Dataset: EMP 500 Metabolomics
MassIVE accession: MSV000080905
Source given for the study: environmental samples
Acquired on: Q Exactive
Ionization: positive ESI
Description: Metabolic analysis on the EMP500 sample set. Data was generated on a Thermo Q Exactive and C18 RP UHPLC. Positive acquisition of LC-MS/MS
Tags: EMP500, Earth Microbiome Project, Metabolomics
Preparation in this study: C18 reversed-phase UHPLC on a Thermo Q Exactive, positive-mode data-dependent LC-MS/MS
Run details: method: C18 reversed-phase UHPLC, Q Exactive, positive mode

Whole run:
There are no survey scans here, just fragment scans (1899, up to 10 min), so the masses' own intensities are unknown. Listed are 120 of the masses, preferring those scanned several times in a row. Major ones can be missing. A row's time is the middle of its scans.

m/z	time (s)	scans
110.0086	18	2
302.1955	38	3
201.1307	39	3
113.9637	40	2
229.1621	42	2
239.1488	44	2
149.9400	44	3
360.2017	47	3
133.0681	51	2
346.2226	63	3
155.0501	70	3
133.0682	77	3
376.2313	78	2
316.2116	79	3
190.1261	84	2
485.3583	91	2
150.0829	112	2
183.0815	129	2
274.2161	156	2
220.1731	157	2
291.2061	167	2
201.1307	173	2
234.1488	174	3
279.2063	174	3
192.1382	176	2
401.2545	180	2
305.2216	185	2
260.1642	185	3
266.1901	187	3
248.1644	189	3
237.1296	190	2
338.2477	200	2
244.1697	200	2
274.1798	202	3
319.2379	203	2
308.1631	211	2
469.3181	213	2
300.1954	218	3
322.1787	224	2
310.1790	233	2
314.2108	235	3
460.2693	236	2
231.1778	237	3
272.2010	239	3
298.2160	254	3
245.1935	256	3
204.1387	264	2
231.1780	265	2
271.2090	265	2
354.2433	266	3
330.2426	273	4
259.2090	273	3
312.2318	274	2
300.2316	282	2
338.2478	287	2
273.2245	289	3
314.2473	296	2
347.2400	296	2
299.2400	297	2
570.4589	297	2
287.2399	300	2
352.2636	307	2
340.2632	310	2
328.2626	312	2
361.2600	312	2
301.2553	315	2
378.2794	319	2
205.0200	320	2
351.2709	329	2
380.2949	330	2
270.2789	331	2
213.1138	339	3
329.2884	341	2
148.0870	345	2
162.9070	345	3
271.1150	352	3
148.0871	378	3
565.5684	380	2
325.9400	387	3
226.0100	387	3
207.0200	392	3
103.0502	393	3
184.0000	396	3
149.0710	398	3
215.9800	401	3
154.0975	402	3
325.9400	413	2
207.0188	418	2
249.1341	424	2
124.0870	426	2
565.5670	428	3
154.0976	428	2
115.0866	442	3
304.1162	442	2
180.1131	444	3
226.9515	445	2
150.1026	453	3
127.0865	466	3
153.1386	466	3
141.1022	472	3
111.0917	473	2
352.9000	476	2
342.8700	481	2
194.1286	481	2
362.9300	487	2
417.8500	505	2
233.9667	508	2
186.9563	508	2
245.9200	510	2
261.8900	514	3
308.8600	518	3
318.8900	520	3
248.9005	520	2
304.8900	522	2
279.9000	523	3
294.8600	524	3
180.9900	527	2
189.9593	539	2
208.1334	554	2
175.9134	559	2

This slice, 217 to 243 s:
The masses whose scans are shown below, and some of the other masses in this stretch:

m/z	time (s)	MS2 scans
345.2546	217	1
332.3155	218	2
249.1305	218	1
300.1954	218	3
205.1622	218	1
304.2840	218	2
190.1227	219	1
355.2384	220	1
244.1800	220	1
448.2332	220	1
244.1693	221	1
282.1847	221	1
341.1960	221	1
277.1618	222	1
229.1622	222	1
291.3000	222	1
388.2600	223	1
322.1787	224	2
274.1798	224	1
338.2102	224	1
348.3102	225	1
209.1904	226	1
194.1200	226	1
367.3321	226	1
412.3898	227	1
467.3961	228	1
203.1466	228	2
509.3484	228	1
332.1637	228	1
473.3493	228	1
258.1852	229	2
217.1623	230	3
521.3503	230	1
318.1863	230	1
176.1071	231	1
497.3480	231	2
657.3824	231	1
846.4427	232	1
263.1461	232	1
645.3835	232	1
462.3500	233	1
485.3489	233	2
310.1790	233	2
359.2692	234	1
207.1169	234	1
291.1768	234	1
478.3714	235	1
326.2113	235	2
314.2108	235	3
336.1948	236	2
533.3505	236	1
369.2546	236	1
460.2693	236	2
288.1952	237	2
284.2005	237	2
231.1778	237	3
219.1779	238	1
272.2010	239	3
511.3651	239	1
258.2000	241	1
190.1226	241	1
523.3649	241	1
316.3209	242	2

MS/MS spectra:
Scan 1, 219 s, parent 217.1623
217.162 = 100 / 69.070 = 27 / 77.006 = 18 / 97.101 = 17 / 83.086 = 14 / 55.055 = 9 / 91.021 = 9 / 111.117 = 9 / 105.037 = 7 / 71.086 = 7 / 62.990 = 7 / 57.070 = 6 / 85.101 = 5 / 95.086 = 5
Likely formula C12H24OS ([M+H]+, ion C12H25OS+).
Chance of each structure for C12H24OS [M+H]+: CCCCCCCCCCCC=S=O (in silico) 10%; none of these 90%
Peak formulas, by exact mass: 55.055 = C4H7+; 57.070 = C4H9+; 62.990 = CH3OS+; 69.070 = C5H9+; 71.086 = C5H11+; 77.006 = C2H5OS+; 83.086 = C6H11+; 85.101 = C6H13+; 91.021 = C3H7OS+; 95.086 = C7H11+; 97.101 = C7H13+; 105.037 = C4H9OS+; 111.117 = C8H15+; 217.162 = C12H25OS+ (precursor)

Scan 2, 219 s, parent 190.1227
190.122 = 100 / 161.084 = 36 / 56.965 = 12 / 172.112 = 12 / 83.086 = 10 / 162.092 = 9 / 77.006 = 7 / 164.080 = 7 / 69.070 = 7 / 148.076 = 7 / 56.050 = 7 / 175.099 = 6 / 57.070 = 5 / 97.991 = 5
Likely formula C12H15NO ([M+H]+, ion C12H16NO+).
Peak formulas, by exact mass: 56.050 = C3H6N+; 57.070 = C4H9+; 69.070 = C5H9+; 83.086 = C6H11+; 148.076 = C9H10NO+ (loss of C3H6); 161.084 = C10H11NO+•; 162.092 = C10H12NO+ (loss of C2H4); 172.112 = C12H14N+ (loss of H2O); 175.099 = C11H13NO+•; 190.122 = C12H16NO+ (precursor)

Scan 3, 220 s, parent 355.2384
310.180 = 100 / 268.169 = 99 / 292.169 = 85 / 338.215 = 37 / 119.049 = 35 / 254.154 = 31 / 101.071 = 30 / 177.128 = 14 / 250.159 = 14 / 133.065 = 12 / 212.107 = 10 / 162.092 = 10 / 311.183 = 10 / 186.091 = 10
Ion formula probably C22H31N2O2+.
Peak formulas, by exact mass: 101.071 = C4H9N2O+; 119.049 = C8H7O+; 133.065 = C9H9O+; 162.092 = C10H12NO+; 177.128 = C12H17O+; 186.091 = C12H12NO+; 212.107 = C14H14NO+; 250.159 = C18H20N+; 254.154 = C17H20NO+; 268.169 = C18H22NO+ (loss of C4H9NO); 292.169 = C20H22NO+; 310.180 = C20H24NO2+ (loss of C2H7N)

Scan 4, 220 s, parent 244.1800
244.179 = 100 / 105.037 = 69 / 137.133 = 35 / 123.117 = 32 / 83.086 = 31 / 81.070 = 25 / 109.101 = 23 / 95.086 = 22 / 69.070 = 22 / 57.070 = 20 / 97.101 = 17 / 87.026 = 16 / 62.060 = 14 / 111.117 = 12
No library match. No confident formula. Fragments with one fitting formula: 137.133 C10H17+, 123.117 C9H15+, 111.117 C8H15+, 109.101 C8H13+, 97.101 C7H13+, 95.086 C7H11+, 83.086 C6H11+, 81.070 C6H9+, 69.070 C5H9+, 57.070 C4H9+.

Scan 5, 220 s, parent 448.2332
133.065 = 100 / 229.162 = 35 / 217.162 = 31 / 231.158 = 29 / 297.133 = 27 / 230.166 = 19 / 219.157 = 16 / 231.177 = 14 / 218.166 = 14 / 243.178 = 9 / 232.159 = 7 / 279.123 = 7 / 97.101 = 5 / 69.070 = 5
Likely formula C24H30O7 ([M+NH4]+, ion C24H34NO7+). This scan alone may not settle the call.
Peak formulas, by exact mass: 69.070 = C5H9+; 97.101 = C7H13+; 133.065 = C9H9O+; 230.166 = C16H22O+•; 231.158 = C12H23O4+; 279.123 = C15H19O5+; 297.133 = C15H21O6+

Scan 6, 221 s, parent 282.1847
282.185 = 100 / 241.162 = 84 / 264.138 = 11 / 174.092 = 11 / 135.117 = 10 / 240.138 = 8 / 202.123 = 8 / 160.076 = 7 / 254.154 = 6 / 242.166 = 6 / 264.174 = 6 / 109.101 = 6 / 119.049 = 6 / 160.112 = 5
Likely formula C19H23NO ([M+H]+, ion C19H24NO+).

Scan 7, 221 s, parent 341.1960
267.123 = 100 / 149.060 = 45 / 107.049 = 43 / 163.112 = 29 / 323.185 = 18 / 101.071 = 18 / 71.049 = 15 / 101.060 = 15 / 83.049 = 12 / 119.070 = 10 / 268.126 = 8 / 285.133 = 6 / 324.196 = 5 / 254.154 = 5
Likely formula C18H28O6 ([M+H]+, ion C18H29O6+). Class: Benzene and substituted derivatives.
Chance of each structure for C18H28O6 [M+H]+: CC(C)(C)c1cc(CCC(=O)OCC(CO)(CO)CO)ccc1O (in silico) 21%; none of these 79%
Peak formulas, by exact mass: 71.049 = C4H7O+; 83.049 = C5H7O+; 101.060 = C5H9O2+; 107.049 = C7H7O+; 119.070 = C5H11O3+; 149.060 = C9H9O2+; 163.112 = C11H15O+; 267.123 = C14H19O5+ (loss of C4H10O); 285.133 = C14H21O6+ (loss of C4H8); 323.185 = C18H27O5+ (loss of H2O)

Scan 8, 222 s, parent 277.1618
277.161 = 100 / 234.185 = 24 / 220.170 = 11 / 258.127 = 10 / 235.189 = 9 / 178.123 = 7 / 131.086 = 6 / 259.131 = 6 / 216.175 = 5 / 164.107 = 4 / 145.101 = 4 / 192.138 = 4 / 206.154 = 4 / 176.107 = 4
Ion formula probably C15H26NaOS+. Another ion of the same compound would help confirm this.

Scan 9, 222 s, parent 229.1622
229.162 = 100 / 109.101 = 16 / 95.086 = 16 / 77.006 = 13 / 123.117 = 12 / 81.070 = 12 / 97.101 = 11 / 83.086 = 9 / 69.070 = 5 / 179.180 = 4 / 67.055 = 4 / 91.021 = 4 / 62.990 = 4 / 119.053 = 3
Likely formula C13H24OS ([M+H]+, ion C13H25OS+).
Peak formulas, by exact mass: 62.990 = CH3OS+; 67.055 = C5H7+; 69.070 = C5H9+; 77.006 = C2H5OS+; 81.070 = C6H9+; 83.086 = C6H11+; 91.021 = C3H7OS+; 95.086 = C7H11+; 97.101 = C7H13+; 109.101 = C8H13+; 119.053 = C5H11OS+; 123.117 = C9H15+; 179.180 = C13H23+ (loss of H2OS); 229.162 = C13H25OS+ (precursor)

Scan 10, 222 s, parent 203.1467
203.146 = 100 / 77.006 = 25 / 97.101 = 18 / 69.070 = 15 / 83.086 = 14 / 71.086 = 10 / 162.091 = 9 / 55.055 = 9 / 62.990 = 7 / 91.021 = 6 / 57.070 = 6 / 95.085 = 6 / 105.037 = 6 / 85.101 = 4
Likely formula C11H22OS ([M+H]+, ion C11H23OS+).
Peak formulas, by exact mass: 55.055 = C4H7+; 57.070 = C4H9+; 62.990 = CH3OS+; 69.070 = C5H9+; 71.086 = C5H11+; 77.006 = C2H5OS+; 83.086 = C6H11+; 85.101 = C6H13+; 91.021 = C3H7OS+; 95.085 = C7H11+; 97.101 = C7H13+; 105.037 = C4H9OS+ (loss of C7H14); 203.146 = C11H23OS+ (precursor)

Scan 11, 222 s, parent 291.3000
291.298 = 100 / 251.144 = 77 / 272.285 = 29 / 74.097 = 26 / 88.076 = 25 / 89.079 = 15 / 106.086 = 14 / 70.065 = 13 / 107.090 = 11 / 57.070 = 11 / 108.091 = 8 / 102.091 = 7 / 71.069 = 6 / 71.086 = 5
Ion formula probably C16H39N2O2+.

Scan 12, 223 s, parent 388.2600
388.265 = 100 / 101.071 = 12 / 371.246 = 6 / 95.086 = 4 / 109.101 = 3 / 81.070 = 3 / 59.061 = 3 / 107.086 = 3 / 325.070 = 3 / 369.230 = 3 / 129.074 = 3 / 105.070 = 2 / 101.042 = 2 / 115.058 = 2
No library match. No confident formula. Fragments with one fitting formula: 109.101 C8H13+, 107.086 C8H11+, 105.070 C8H9+, 101.071 C4H9N2O+, 95.086 C7H11+, 81.070 C6H9+, 59.061 C2H7N2+.

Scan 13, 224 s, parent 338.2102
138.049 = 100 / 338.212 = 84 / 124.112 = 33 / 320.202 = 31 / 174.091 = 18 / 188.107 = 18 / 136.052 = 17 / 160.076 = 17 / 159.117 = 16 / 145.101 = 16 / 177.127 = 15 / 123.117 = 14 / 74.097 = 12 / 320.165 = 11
Ion formula probably C22H28NO2+.
Peak formulas, by exact mass: 74.097 = C4H12N+; 123.117 = C9H15+; 124.112 = C8H14N+; 136.052 = C8H8O2+•; 145.101 = C11H13+; 159.117 = C12H15+; 160.076 = C10H10NO+; 174.091 = C11H12NO+; 177.127 = C12H17O+; 188.107 = C12H14NO+; 320.202 = C22H26NO+ (loss of H2O); 338.212 = C22H28NO2+ (precursor)

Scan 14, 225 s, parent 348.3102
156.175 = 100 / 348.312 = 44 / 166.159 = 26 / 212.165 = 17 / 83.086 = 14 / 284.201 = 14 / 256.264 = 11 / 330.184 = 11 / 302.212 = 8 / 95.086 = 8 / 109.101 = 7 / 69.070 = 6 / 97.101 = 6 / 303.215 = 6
Composition C19H42NO4+; not identified further. This scan alone may not settle the call.
Peak formulas, by exact mass: 69.070 = C5H9+; 83.086 = C6H11+; 95.086 = C7H11+; 97.101 = C7H13+; 109.101 = C8H13+; 156.175 = C10H22N+; 166.159 = C11H20N+; 256.264 = C16H34NO+ (loss of C3H8O3); 348.312 = C19H42NO4+ (precursor)

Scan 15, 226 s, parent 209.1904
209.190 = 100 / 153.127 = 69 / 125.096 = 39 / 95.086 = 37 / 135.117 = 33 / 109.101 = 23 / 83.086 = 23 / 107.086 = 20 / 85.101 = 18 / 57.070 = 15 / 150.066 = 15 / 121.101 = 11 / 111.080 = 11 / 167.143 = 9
Composition C14H25O+; not identified further.
Peak formulas, by exact mass: 57.070 = C4H9+; 83.086 = C6H11+; 85.101 = C6H13+; 95.086 = C7H11+; 107.086 = C8H11+; 109.101 = C8H13+; 111.080 = C7H11O+ (loss of C7H14); 121.101 = C9H13+ (loss of C5H12O); 125.096 = C8H13O+ (loss of C6H12); 135.117 = C10H15+ (loss of C4H10O); 153.127 = C10H17O+ (loss of C4H8); 167.143 = C11H19O+ (loss of C3H6); 209.190 = C14H25O+ (precursor)

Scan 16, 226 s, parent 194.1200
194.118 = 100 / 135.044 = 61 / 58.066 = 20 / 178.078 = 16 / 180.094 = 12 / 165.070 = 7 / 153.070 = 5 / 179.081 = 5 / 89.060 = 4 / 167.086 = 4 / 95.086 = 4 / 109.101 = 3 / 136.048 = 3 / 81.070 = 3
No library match. No confident formula. Fragments with one fitting formula: 89.060 C4H9O2+, 58.066 C3H8N+.

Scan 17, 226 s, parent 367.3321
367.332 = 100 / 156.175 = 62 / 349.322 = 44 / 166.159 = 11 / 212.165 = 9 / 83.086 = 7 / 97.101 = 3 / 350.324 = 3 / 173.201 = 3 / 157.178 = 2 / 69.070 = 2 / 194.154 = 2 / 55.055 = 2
Composition C22H43N2O2+; not identified further.
Peak formulas, by exact mass: 83.086 = C6H11+; 97.101 = C7H13+; 156.175 = C10H22N+; 166.159 = C11H20N+; 173.201 = C10H25N2+; 212.165 = C12H22NO2+; 349.322 = C22H41N2O+ (loss of H2O); 367.332 = C22H43N2O2+ (precursor)

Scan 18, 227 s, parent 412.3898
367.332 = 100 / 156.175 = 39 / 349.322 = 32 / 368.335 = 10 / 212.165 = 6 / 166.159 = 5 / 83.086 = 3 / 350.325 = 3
Ion formula probably C24H50N3O2+.
Peak formulas, by exact mass: 156.175 = C10H22N+; 166.159 = C11H20N+; 212.165 = C12H22NO2+; 349.322 = C22H41N2O+; 367.332 = C22H43N2O2+ (loss of C2H7N)

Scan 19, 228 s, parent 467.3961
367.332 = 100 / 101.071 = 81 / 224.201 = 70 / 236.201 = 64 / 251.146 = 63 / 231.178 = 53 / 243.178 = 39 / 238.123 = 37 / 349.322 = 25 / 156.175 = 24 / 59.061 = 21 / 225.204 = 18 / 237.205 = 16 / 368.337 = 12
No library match. No confident formula. Fragments with one fitting formula: 156.175 C10H22N+, 101.071 C4H9N2O+, 59.061 C2H7N2+.

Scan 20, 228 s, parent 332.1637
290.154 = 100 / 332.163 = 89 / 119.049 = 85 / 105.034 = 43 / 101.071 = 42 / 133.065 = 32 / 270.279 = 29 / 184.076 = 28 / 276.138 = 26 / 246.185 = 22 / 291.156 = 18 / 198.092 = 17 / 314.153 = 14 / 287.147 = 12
Likely formula C20H23NO2 ([M+Na]+, ion C20H23NNaO2+). Another ion of the same compound would help confirm this.
Peak formulas, by exact mass: 105.034 = C7H5O+; 119.049 = C8H7O+; 133.065 = C9H9O+; 184.076 = C12H10NO+; 198.092 = C13H12NO+; 314.153 = C20H21NNaO+ (loss of H2O); 332.163 = C20H23NNaO2+ (precursor)

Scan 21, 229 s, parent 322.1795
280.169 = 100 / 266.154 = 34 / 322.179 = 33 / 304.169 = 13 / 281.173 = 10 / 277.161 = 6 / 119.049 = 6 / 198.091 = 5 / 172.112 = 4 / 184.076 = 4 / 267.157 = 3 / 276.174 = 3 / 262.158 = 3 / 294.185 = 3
Likely formula C19H25NO2 ([M+Na]+, ion C19H25NNaO2+). Another ion of the same compound would help confirm this.
Peak formulas, by exact mass: 119.049 = C8H7O+; 172.112 = C12H14N+; 198.091 = C13H12NO+; 304.169 = C19H23NNaO+ (loss of H2O); 322.179 = C19H25NNaO2+ (precursor)

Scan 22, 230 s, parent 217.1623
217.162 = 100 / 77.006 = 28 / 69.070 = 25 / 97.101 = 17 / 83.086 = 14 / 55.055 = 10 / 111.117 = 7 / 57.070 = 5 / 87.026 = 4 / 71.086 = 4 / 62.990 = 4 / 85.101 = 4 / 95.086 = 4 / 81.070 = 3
Likely formula C12H24OS ([M+H]+, ion C12H25OS+).
Chance of each structure for C12H24OS [M+H]+: CCCCCCCCCCCC=S=O (in silico) 10%; none of these 90%
Peak formulas, by exact mass: 55.055 = C4H7+; 57.070 = C4H9+; 62.990 = CH3OS+; 69.070 = C5H9+; 71.086 = C5H11+; 77.006 = C2H5OS+; 81.070 = C6H9+; 83.086 = C6H11+; 85.101 = C6H13+; 87.026 = C4H7S+; 95.086 = C7H11+; 97.101 = C7H13+; 111.117 = C8H15+; 217.162 = C12H25OS+ (precursor)

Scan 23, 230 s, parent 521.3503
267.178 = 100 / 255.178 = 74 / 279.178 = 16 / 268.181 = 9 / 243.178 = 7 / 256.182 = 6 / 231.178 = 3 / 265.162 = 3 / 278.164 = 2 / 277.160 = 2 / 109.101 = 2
Ion formula probably C30H49O7+. This scan alone may not settle the call.

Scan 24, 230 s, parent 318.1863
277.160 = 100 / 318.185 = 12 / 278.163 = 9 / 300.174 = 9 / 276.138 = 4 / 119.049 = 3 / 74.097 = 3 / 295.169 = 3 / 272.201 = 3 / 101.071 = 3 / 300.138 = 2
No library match. Tentative formulas, best first: C22H24NO+, score 0.88. If right, neutral C22H23NO, [M+H]+. Assuming C22H24NO+: peaks explained: 300.174 C22H22N+, 277.160 C20H21O+, 276.138 C19H18NO+.

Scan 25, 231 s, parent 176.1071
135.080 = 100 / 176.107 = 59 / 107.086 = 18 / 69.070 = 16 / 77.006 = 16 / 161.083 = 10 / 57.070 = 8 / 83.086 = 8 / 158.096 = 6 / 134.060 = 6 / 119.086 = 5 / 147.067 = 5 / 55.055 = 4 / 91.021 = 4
Composition C11H14NO+; not identified further.
Peak formulas, by exact mass: 55.055 = C4H7+; 57.070 = C4H9+; 69.070 = C5H9+; 83.086 = C6H11+ (loss of C5H3NO); 107.086 = C8H11+ (loss of C3H3NO); 119.086 = C9H11+ (loss of C2H3NO); 134.060 = C8H8NO+ (loss of C3H6); 135.080 = C9H11O+ (loss of C2H3N); 158.096 = C11H12N+ (loss of H2O); 176.107 = C11H14NO+ (precursor)

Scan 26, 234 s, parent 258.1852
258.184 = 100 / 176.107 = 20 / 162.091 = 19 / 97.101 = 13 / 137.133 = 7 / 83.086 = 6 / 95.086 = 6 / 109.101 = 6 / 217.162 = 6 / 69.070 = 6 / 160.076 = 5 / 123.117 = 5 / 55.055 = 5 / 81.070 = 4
Composition C17H24NO+; not identified further.
Peak formulas, by exact mass: 55.055 = C4H7+; 69.070 = C5H9+; 81.070 = C6H9+; 83.086 = C6H11+; 95.086 = C7H11+; 97.101 = C7H13+; 109.101 = C8H13+; 123.117 = C9H15+; 137.133 = C10H17+; 160.076 = C10H10NO+ (loss of C7H14); 162.091 = C10H12NO+ (loss of C7H12); 176.107 = C11H14NO+ (loss of C6H10); 258.184 = C17H24NO+ (precursor)

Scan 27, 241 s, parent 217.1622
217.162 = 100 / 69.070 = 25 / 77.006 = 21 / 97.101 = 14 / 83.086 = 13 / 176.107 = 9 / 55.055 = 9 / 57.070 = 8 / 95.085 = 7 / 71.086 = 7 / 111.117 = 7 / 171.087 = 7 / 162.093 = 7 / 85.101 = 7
Likely formula C12H24OS ([M+H]+, ion C12H25OS+).
Chance of each structure for C12H24OS [M+H]+: CCCCCCCCCCCC=S=O (in silico) 10%; none of these 90%
Peak formulas, by exact mass: 55.055 = C4H7+; 57.070 = C4H9+; 69.070 = C5H9+; 71.086 = C5H11+; 77.006 = C2H5OS+; 83.086 = C6H11+; 85.101 = C6H13+; 95.085 = C7H11+; 97.101 = C7H13+; 111.117 = C8H15+; 217.162 = C12H25OS+ (precursor)

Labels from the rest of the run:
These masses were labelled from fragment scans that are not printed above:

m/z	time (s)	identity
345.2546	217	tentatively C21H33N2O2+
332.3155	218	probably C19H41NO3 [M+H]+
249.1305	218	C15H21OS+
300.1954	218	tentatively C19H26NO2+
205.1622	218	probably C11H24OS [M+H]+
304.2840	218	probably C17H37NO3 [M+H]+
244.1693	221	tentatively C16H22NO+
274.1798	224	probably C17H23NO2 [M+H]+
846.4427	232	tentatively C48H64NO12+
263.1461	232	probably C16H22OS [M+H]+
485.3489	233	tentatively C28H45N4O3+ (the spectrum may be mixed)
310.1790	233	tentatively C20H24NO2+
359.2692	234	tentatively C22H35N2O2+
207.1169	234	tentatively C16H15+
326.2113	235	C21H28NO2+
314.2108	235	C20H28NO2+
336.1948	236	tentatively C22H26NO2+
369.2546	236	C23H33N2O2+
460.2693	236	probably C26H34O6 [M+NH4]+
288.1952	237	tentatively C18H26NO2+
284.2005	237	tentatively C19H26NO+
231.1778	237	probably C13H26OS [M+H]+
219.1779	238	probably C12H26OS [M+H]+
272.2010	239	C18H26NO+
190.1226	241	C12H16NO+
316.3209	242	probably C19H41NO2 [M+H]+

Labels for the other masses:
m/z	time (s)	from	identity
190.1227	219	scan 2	probably C12H15NO [M+H]+
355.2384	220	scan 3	tentatively C22H31N2O2+
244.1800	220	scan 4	unassigned
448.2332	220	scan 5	probably C24H30O7 [M+NH4]+
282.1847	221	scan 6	probably C19H23NO [M+H]+
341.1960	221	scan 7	probably C18H28O6 [M+H]+
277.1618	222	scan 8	tentatively C15H26NaOS+
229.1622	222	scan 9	probably C13H24OS [M+H]+
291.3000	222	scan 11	tentatively C16H39N2O2+
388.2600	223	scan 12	unassigned
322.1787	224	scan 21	probably C19H25NO2 [M+Na]+
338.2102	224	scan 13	tentatively C22H28NO2+
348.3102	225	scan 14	probably C19H42NO4+
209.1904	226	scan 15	C14H25O+
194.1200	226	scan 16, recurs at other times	unassigned (perhaps background, or a peak's tail)
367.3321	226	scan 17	C22H43N2O2+
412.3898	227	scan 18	tentatively C24H50N3O2+
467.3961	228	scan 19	unassigned
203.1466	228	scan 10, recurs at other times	probably C11H22OS [M+H]+ (perhaps background, or a peak's tail)
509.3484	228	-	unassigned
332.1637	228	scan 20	probably C20H23NO2 [M+Na]+
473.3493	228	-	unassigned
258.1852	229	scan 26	C17H24NO+
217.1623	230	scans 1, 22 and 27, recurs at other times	probably C12H24OS [M+H]+ (perhaps background, or a peak's tail)
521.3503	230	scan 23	tentatively C30H49O7+
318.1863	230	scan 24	unassigned
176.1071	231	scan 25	C11H14NO+
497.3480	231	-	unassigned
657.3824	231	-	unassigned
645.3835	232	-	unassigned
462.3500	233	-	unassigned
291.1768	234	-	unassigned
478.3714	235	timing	probably [2M+NH4]+ of the molecule that gives 231.1778 (C13H26OS)
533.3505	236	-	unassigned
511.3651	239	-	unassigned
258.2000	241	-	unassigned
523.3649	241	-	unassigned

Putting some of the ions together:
- At 237 s, 2 masses probably come from one molecule, C13H26OS: 231.1778 [M+H]+ and 478.3714 [2M+NH4]+.